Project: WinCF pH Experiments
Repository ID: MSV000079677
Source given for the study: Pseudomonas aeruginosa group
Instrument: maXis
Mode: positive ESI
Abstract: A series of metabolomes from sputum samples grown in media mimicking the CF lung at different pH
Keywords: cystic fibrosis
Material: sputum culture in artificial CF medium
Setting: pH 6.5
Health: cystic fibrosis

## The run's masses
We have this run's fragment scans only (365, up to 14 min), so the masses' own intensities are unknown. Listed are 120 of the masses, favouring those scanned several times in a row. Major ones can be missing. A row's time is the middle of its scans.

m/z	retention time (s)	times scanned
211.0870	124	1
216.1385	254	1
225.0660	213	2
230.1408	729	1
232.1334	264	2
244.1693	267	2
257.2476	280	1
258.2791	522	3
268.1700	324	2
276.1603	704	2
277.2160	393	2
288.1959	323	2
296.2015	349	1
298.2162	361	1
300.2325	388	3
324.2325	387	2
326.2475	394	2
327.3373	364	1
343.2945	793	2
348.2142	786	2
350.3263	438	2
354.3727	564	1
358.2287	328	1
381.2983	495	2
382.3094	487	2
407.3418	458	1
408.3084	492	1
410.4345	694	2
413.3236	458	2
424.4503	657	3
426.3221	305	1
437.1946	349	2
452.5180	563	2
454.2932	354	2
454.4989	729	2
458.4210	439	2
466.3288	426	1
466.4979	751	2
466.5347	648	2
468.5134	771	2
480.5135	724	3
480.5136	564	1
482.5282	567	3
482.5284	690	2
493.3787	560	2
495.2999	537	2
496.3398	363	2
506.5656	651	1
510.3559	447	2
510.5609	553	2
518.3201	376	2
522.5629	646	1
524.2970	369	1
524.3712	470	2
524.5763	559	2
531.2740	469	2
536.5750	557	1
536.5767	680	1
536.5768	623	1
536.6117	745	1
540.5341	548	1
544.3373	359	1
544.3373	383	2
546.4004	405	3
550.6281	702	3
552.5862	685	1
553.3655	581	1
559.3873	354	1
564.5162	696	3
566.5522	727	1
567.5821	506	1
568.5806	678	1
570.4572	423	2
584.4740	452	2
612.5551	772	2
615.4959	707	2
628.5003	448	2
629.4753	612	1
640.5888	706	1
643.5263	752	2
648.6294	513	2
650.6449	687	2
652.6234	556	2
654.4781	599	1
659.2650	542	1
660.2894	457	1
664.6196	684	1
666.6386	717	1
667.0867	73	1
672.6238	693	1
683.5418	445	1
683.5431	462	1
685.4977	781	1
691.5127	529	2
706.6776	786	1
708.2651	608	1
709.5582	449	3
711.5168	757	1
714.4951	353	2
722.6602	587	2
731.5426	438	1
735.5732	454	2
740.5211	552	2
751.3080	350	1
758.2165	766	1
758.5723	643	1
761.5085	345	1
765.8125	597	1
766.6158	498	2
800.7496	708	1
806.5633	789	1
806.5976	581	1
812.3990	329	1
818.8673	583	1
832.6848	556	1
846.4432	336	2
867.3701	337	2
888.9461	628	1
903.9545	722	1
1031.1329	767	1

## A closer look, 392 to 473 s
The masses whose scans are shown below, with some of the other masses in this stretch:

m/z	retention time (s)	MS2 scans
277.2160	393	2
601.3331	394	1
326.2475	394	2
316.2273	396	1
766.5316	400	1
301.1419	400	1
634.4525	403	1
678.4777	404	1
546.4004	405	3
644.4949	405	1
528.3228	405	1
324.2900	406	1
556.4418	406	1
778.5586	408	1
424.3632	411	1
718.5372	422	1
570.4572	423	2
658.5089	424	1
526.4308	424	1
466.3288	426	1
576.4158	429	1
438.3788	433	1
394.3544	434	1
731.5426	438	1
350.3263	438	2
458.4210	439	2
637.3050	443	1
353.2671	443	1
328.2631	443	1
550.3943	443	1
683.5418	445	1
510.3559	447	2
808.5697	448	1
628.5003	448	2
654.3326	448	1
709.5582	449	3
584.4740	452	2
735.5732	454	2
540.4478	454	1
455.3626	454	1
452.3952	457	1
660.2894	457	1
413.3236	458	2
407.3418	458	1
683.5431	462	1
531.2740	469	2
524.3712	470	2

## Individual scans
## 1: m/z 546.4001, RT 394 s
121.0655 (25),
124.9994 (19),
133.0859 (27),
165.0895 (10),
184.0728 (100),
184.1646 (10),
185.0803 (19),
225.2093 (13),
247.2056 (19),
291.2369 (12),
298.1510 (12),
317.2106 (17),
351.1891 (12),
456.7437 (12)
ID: Low-mass fragments fit 121.0655 C8H9O+.

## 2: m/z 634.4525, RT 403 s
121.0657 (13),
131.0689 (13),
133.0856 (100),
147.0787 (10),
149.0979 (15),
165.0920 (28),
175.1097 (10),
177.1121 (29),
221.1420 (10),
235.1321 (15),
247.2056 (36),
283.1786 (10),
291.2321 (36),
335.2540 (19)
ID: Likely Nonoxynol-9, CCCCCCCCCc1ccc(OCCOCCOCCOCCOCCOCCOCCOCCOCCO)cc1 (C33H60O10, [M+NH4]+).
Annotated peaks:
- 121.0657 = C8H9O+
- 133.0856 = C6H13O3+ from *CCOCCOCCO
- 177.1121 = C8H17O4+ from *CCOCCOCCOCCO
- 235.1321 = C14H19O3+
- 247.2056 = C17H27O+ from *CCOc1ccc(CCCCCCCCC)cc1
- 283.1786 = C15H25NO4+•
- 291.2321 = C19H31O2+ from *CCOCCOc1ccc(CCCCCCCCC)cc1
Structure candidates for C33H60O10 [M+NH4]+, most likely first:
- Nonoxynol-9, CCCCCCCCCc1ccc(OCCOCCOCCOCCOCCOCCOCCOCCOCCO)cc1 (77%)
- CCC(C)CCC(CC)c1ccc(OCCOCCOCCOCCOCCOCCOCCOCCOCCO)cc1 (7%)
- CCC(C)CC(C)(CC)c1ccc(OCCOCCOCCOCCOCCOCCOCCOCCOCCO)cc1 (4%)
- other (12%)

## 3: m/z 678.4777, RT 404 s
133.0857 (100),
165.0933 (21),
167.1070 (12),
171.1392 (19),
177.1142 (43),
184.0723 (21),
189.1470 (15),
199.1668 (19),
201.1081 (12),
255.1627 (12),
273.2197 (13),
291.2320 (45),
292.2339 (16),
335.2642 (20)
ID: Tentative composition C35H68NO11+.
Annotated peaks:
- 133.0857 = C6H13O3+
- 167.1070 = C10H15O2+
- 177.1142 = C11H15NO+•
- 189.1470 = C10H21O3+
- 255.1627 = C17H21NO+•
- 273.2197 = C19H29O+
- 291.2320 = C19H31O2+

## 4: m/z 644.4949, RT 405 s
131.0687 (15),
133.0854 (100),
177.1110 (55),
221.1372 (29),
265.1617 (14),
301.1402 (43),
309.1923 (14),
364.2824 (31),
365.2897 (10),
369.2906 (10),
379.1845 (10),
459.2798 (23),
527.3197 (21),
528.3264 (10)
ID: C32H70NO11+; most likely C32H66O11 as [M+NH4]+. No structure assigned.
Annotated peaks:
- 133.0854 = C6H13O3+
- 177.1110 = C8H17O4+
- 221.1372 = C10H21O5+
- 309.1923 = C14H29O7+
- 365.2897 = C19H41O6+
- 459.2798 = C20H43O11+
Structure candidates for C32H66O11 [M+NH4]+, most likely first:
- CCCCCCCCCCCCOCCOCCOCCOCCOCCOCCOCCOCCOCCOCCO (38%)
- CCCCCCOCCOCCOCCOCCOCCOCCOCCOCCOCCOCCOCCCCCC (5%)
- other (57%)

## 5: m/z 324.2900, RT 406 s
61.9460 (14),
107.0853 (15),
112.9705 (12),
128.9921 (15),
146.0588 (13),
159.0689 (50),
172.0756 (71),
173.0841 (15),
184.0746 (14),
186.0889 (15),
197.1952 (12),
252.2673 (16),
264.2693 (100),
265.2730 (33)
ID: Composition C20H38NO2+; not identified further.

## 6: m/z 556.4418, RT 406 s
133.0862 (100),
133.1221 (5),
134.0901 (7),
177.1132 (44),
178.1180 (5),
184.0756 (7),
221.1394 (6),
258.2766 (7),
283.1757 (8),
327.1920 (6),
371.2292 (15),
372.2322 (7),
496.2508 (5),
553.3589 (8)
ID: C28H62NO9+; most likely C28H58O9 as [M+NH4]+. No structure assigned.
Annotated peaks:
- 133.0862 = C6H13O3+
- 133.1221 = C7H17O2+
- 221.1394 = C10H21O5+
- 283.1757 = C12H27O7+
- 371.2292 = C16H35O9+
Structure candidates for C28H58O9 [M+NH4]+, most likely first:
- Octaethylene glycol monododecyl ether, CCCCCCCCCCCCOCCOCCOCCOCCOCCOCCOCCOCCO (49%)
- other (51%)

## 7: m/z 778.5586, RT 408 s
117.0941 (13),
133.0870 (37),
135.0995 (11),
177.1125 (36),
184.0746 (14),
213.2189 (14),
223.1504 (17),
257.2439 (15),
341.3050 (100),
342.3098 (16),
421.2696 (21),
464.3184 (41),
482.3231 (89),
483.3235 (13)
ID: C41H81NO10P+; most likely C41H80NO10P as [M+H]+. No structure assigned. A better scan would help confirm this.
Annotated peaks:
- 184.0746 = C12H10NO+
- 341.3050 = C21H41O3+
- 421.2696 = C21H42O6P+
- 482.3231 = C23H49NO7P+

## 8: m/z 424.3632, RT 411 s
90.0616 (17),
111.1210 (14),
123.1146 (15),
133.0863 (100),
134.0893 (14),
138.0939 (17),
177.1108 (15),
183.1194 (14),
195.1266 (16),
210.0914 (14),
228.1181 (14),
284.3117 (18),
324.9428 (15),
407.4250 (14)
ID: Likely Laureth-5, CCCCCCCCCCCCOCCOCCOCCOCCOCCO or a close isomer (C22H46O6, [M+NH4]+).

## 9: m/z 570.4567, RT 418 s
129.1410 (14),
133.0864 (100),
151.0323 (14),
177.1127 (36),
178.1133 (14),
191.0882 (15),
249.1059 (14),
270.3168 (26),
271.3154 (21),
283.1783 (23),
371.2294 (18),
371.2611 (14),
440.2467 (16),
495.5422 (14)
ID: Tentative composition C29H64NO9+.

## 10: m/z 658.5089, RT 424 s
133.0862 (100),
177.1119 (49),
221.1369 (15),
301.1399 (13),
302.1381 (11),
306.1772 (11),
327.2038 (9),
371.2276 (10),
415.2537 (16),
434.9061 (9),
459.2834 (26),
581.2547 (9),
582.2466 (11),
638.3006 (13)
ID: C33H72NO11+; most likely C33H68O11 as [M+NH4]+. No structure assigned.
Annotated peaks:
- 133.0862 = C6H13O3+
- 177.1119 = C8H17O4+
- 221.1369 = C10H21O5+
- 371.2276 = C16H35O9+
- 415.2537 = C18H39O10+
Structure candidates for C33H68O11 [M+NH4]+, most likely first:
- C13-Alcohol-10-ethoxylate, CCCCCCCCCCCCCOCCOCCOCCOCCOCCOCCOCCOCCOCCOCCO (19%)
- other (81%)

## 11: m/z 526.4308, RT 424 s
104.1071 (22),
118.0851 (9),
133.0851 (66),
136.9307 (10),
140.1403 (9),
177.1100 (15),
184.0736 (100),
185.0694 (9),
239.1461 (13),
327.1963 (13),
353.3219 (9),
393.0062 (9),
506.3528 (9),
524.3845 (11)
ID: Low-mass fragments fit 118.0851 C5H12NO2+, 104.1071 C5H14NO+. Often a marker: 104.1071 (choline); isomers are possible.

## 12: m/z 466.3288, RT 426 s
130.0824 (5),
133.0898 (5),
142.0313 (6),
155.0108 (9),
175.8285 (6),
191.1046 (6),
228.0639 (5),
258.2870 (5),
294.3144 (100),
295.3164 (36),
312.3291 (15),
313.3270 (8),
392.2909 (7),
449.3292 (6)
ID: Probably LPE O-18:1, C23H48NO6P, as [M+H]+.
Annotated peaks:
- 155.0108 = C3H8O5P+
- 294.3144 = C20H40N+
- 392.2909 = C20H43NO4P+

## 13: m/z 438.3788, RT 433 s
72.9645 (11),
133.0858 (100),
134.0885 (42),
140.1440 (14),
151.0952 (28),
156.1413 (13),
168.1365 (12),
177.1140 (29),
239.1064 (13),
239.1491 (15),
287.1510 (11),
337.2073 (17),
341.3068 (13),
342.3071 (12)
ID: Low-mass fragments fit 140.1440 C9H18N+.

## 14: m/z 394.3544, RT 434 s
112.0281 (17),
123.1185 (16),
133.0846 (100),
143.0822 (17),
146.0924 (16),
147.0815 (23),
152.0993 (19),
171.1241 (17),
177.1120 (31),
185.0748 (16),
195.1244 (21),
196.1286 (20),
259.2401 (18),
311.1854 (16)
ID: Tentative composition C21H48NO5+. The call may need more than this one scan. Some main peaks are unassigned, so the spectrum may be mixed.

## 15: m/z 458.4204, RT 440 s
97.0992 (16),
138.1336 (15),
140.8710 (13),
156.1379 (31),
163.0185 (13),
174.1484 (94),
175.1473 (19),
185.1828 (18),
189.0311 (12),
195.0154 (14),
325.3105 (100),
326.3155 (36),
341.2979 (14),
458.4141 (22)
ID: Tentative composition C27H56NO4+.
Annotated peaks:
- 156.1379 = C9H18NO+
- 174.1484 = C9H20NO2+
- 175.1473 = C13H19+
- 325.3105 = C21H41O2+

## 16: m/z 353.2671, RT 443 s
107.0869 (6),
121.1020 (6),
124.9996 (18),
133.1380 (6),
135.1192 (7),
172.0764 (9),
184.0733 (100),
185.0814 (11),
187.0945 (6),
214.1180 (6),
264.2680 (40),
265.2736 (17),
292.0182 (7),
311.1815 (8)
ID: Low-mass fragments fit 121.1020 C9H13+.

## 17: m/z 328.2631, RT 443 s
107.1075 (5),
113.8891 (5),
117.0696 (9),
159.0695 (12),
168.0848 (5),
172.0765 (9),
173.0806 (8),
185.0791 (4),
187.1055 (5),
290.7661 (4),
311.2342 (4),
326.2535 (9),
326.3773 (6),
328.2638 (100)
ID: Low-mass fragments fit 117.0696 C9H9+.

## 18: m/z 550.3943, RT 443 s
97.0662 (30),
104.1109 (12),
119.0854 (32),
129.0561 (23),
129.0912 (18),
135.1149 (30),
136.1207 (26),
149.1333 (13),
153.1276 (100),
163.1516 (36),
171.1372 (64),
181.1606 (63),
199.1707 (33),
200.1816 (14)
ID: Tentative composition C28H56NO9+.

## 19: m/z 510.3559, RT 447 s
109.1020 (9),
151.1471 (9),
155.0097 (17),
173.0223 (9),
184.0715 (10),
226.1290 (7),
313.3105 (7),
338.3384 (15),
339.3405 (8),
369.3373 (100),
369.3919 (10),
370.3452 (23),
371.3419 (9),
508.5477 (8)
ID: Composition C25H53NO7P+; not identified further.
Annotated peaks:
- 109.1020 = C8H13+
- 151.1471 = C11H19+
- 155.0097 = C3H8O5P+
- 313.3105 = C20H41O2+
- 369.3373 = C23H45O3+

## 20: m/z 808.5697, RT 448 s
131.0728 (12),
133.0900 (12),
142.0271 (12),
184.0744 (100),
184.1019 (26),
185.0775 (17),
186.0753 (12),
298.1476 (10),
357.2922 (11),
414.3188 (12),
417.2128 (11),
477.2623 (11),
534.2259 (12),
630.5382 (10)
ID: C42H83NO11P+; most likely C42H82NO11P as [M+H]+. No structure assigned.
Annotated peaks:
- 131.0728 = C9H9N+•
- 142.0271 = C2H9NO4P+
- 186.0753 = C8H12NO4+
- 414.3188 = C23H44NO5+
- 477.2623 = C23H42O8P+
Structure candidates, most likely first:
- CCCCCCCCCCCCCCCC(=O)OCC(COP(=O)([O-])OCC[N+](C)(C)C)OC(=O)CCCCCCCC1OOC(CCCCCCCC)O1 as [M+H]+ (38%)
- CCCCCCCCCCCCCCCC(=O)OCC(COP(=O)(O)OCC[N+](C)(C)C)OC(=O)CCCCCCCC1OOOC1CCCCCCCC as [M]+ (6%)
- other (56%)

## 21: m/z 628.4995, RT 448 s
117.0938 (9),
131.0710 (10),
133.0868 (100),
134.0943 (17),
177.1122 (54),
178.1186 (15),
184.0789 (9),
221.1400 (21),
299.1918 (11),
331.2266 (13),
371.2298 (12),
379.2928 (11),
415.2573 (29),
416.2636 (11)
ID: Tentative composition C32H70NO10+.
Annotated peaks:
- 131.0710 = C6H11O3+
- 133.0868 = C6H13O3+
- 177.1122 = C8H17O4+
- 221.1400 = C13H19NO2+•
- 331.2266 = C21H31O3+

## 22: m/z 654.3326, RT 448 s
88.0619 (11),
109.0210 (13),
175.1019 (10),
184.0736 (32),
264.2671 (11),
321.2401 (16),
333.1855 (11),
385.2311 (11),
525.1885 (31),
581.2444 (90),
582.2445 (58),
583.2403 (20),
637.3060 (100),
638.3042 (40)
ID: Tentative composition C33H54NO8P2+. The call may need more than this one scan.
Annotated peaks:
- 184.0736 = C5H15NO4P+
- 264.2671 = C18H34N+
- 321.2401 = C20H33O3+
- 333.1855 = C23H25O2+
- 581.2444 = C29H43O8P2+
- 637.3060 = C33H51O8P2+

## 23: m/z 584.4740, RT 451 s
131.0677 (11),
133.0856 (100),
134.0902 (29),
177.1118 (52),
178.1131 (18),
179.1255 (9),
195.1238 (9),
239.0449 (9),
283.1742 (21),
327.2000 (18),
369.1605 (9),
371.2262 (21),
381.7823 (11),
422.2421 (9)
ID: [M+NH4]+ of C30H62O9; a weak lead is CCCCCCCCCCCCCCOCCOCCOCCOCCOCCOCCOCCOCCO or something close to it.
Annotated peaks:
- 133.0856 = C6H13O3+
- 177.1118 = C8H17O4+
- 283.1742 = C12H27O7+
- 327.2000 = C14H31O8+
- 371.2262 = C16H35O9+

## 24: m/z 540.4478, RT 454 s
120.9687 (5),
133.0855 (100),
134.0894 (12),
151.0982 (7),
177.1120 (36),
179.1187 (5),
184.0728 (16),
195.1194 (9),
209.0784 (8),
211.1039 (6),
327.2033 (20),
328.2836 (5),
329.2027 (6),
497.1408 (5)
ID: C28H62NO8+; most likely C28H58O8 as [M+NH4]+. No structure assigned. Class: Organooxygen compounds.
Structure candidates for C28H58O8 [M+NH4]+, most likely first:
- CCCCCCCCCCCCCCOCCOCCOCCOCCOCCOCCOCCO (44%)
- other (56%)

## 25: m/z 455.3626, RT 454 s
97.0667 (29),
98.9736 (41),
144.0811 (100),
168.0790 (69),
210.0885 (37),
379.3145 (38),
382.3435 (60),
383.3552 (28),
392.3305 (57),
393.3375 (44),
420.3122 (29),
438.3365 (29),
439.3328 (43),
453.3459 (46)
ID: Tentative composition C29H47N2O2+. A better scan would help confirm this.

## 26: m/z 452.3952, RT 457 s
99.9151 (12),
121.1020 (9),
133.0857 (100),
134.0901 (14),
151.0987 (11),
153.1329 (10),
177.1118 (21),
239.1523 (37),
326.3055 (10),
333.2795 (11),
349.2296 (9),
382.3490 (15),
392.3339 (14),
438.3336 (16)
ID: Tentative composition C24H54NO6+.
Annotated peaks:
- 121.1020 = C9H13+
- 151.0987 = C9H13NO+•
Structure candidates for C24H50O6 [M+NH4]+, most likely first:
- CCCCCCCCCCCCCCOCCOCCOCCOCCOCCO (37%)
- CCCCCCCCOCCOCCOCCOCCOCCOCCCCCC (3%)
- other (60%)

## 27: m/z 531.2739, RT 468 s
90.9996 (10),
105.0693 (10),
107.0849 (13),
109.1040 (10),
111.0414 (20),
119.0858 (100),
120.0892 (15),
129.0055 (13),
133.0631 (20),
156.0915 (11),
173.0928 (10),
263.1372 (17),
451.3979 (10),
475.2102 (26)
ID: Precursor loses C4H8 to 475.2102. Low-mass fragments fit 119.0858 C9H11+, 107.0849 C8H11+, 105.0693 C8H9+.

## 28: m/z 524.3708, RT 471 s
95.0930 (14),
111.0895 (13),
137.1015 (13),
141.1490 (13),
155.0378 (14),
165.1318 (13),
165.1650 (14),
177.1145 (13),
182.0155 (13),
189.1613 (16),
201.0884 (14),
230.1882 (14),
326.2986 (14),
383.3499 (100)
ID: Tentative composition C26H55NO7P+.

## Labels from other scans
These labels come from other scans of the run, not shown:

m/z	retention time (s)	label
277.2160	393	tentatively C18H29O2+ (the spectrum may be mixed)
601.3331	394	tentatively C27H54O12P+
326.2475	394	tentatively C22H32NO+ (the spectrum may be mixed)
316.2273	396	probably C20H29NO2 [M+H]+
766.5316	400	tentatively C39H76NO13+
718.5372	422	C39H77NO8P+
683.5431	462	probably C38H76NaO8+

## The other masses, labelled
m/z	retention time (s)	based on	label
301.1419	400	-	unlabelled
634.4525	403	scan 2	likely Nonoxynol-9, C33H60O10 [M+NH4]+, usually a lab contaminant
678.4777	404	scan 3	tentatively C35H68NO11+
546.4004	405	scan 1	unlabelled
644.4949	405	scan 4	probably C32H66O11 [M+NH4]+
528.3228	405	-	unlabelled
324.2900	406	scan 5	probably C20H38NO2+
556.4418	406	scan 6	probably C28H58O9 [M+NH4]+
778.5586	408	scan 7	probably C41H80NO10P [M+H]+
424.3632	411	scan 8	likely Laureth-5 or an isomer, C22H46O6 [M+NH4]+, usually a lab contaminant
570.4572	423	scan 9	tentatively C29H64NO9+
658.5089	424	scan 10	probably C33H68O11 [M+NH4]+
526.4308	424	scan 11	unlabelled
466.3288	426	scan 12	likely LPE O-18:1, C23H48NO6P [M+H]+
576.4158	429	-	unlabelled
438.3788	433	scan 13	unlabelled
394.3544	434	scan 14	tentatively C21H48NO5+ (the spectrum may be mixed)
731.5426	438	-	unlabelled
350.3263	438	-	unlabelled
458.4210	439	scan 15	tentatively C27H56NO4+
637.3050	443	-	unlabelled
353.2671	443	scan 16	unlabelled
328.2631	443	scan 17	unlabelled
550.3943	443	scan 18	tentatively C28H56NO9+
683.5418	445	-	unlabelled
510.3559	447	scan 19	C25H53NO7P+
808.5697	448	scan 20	probably C42H82NO11P [M+H]+
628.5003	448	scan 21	tentatively C32H70NO10+
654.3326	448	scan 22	tentatively C33H54NO8P2+
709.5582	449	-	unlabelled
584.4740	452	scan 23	tentatively CCCCCCCCCCCCCCOCCOCCOCCOCCOCCOCCOCCOCCO or an isomer, C30H62O9 [M+NH4]+, usually a lab contaminant
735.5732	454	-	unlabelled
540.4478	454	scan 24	probably C28H58O8 [M+NH4]+
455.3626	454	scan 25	tentatively C29H47N2O2+
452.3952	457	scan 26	tentatively C24H54NO6+
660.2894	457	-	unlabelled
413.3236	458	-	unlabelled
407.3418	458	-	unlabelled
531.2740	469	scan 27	unlabelled
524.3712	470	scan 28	tentatively C26H55NO7P+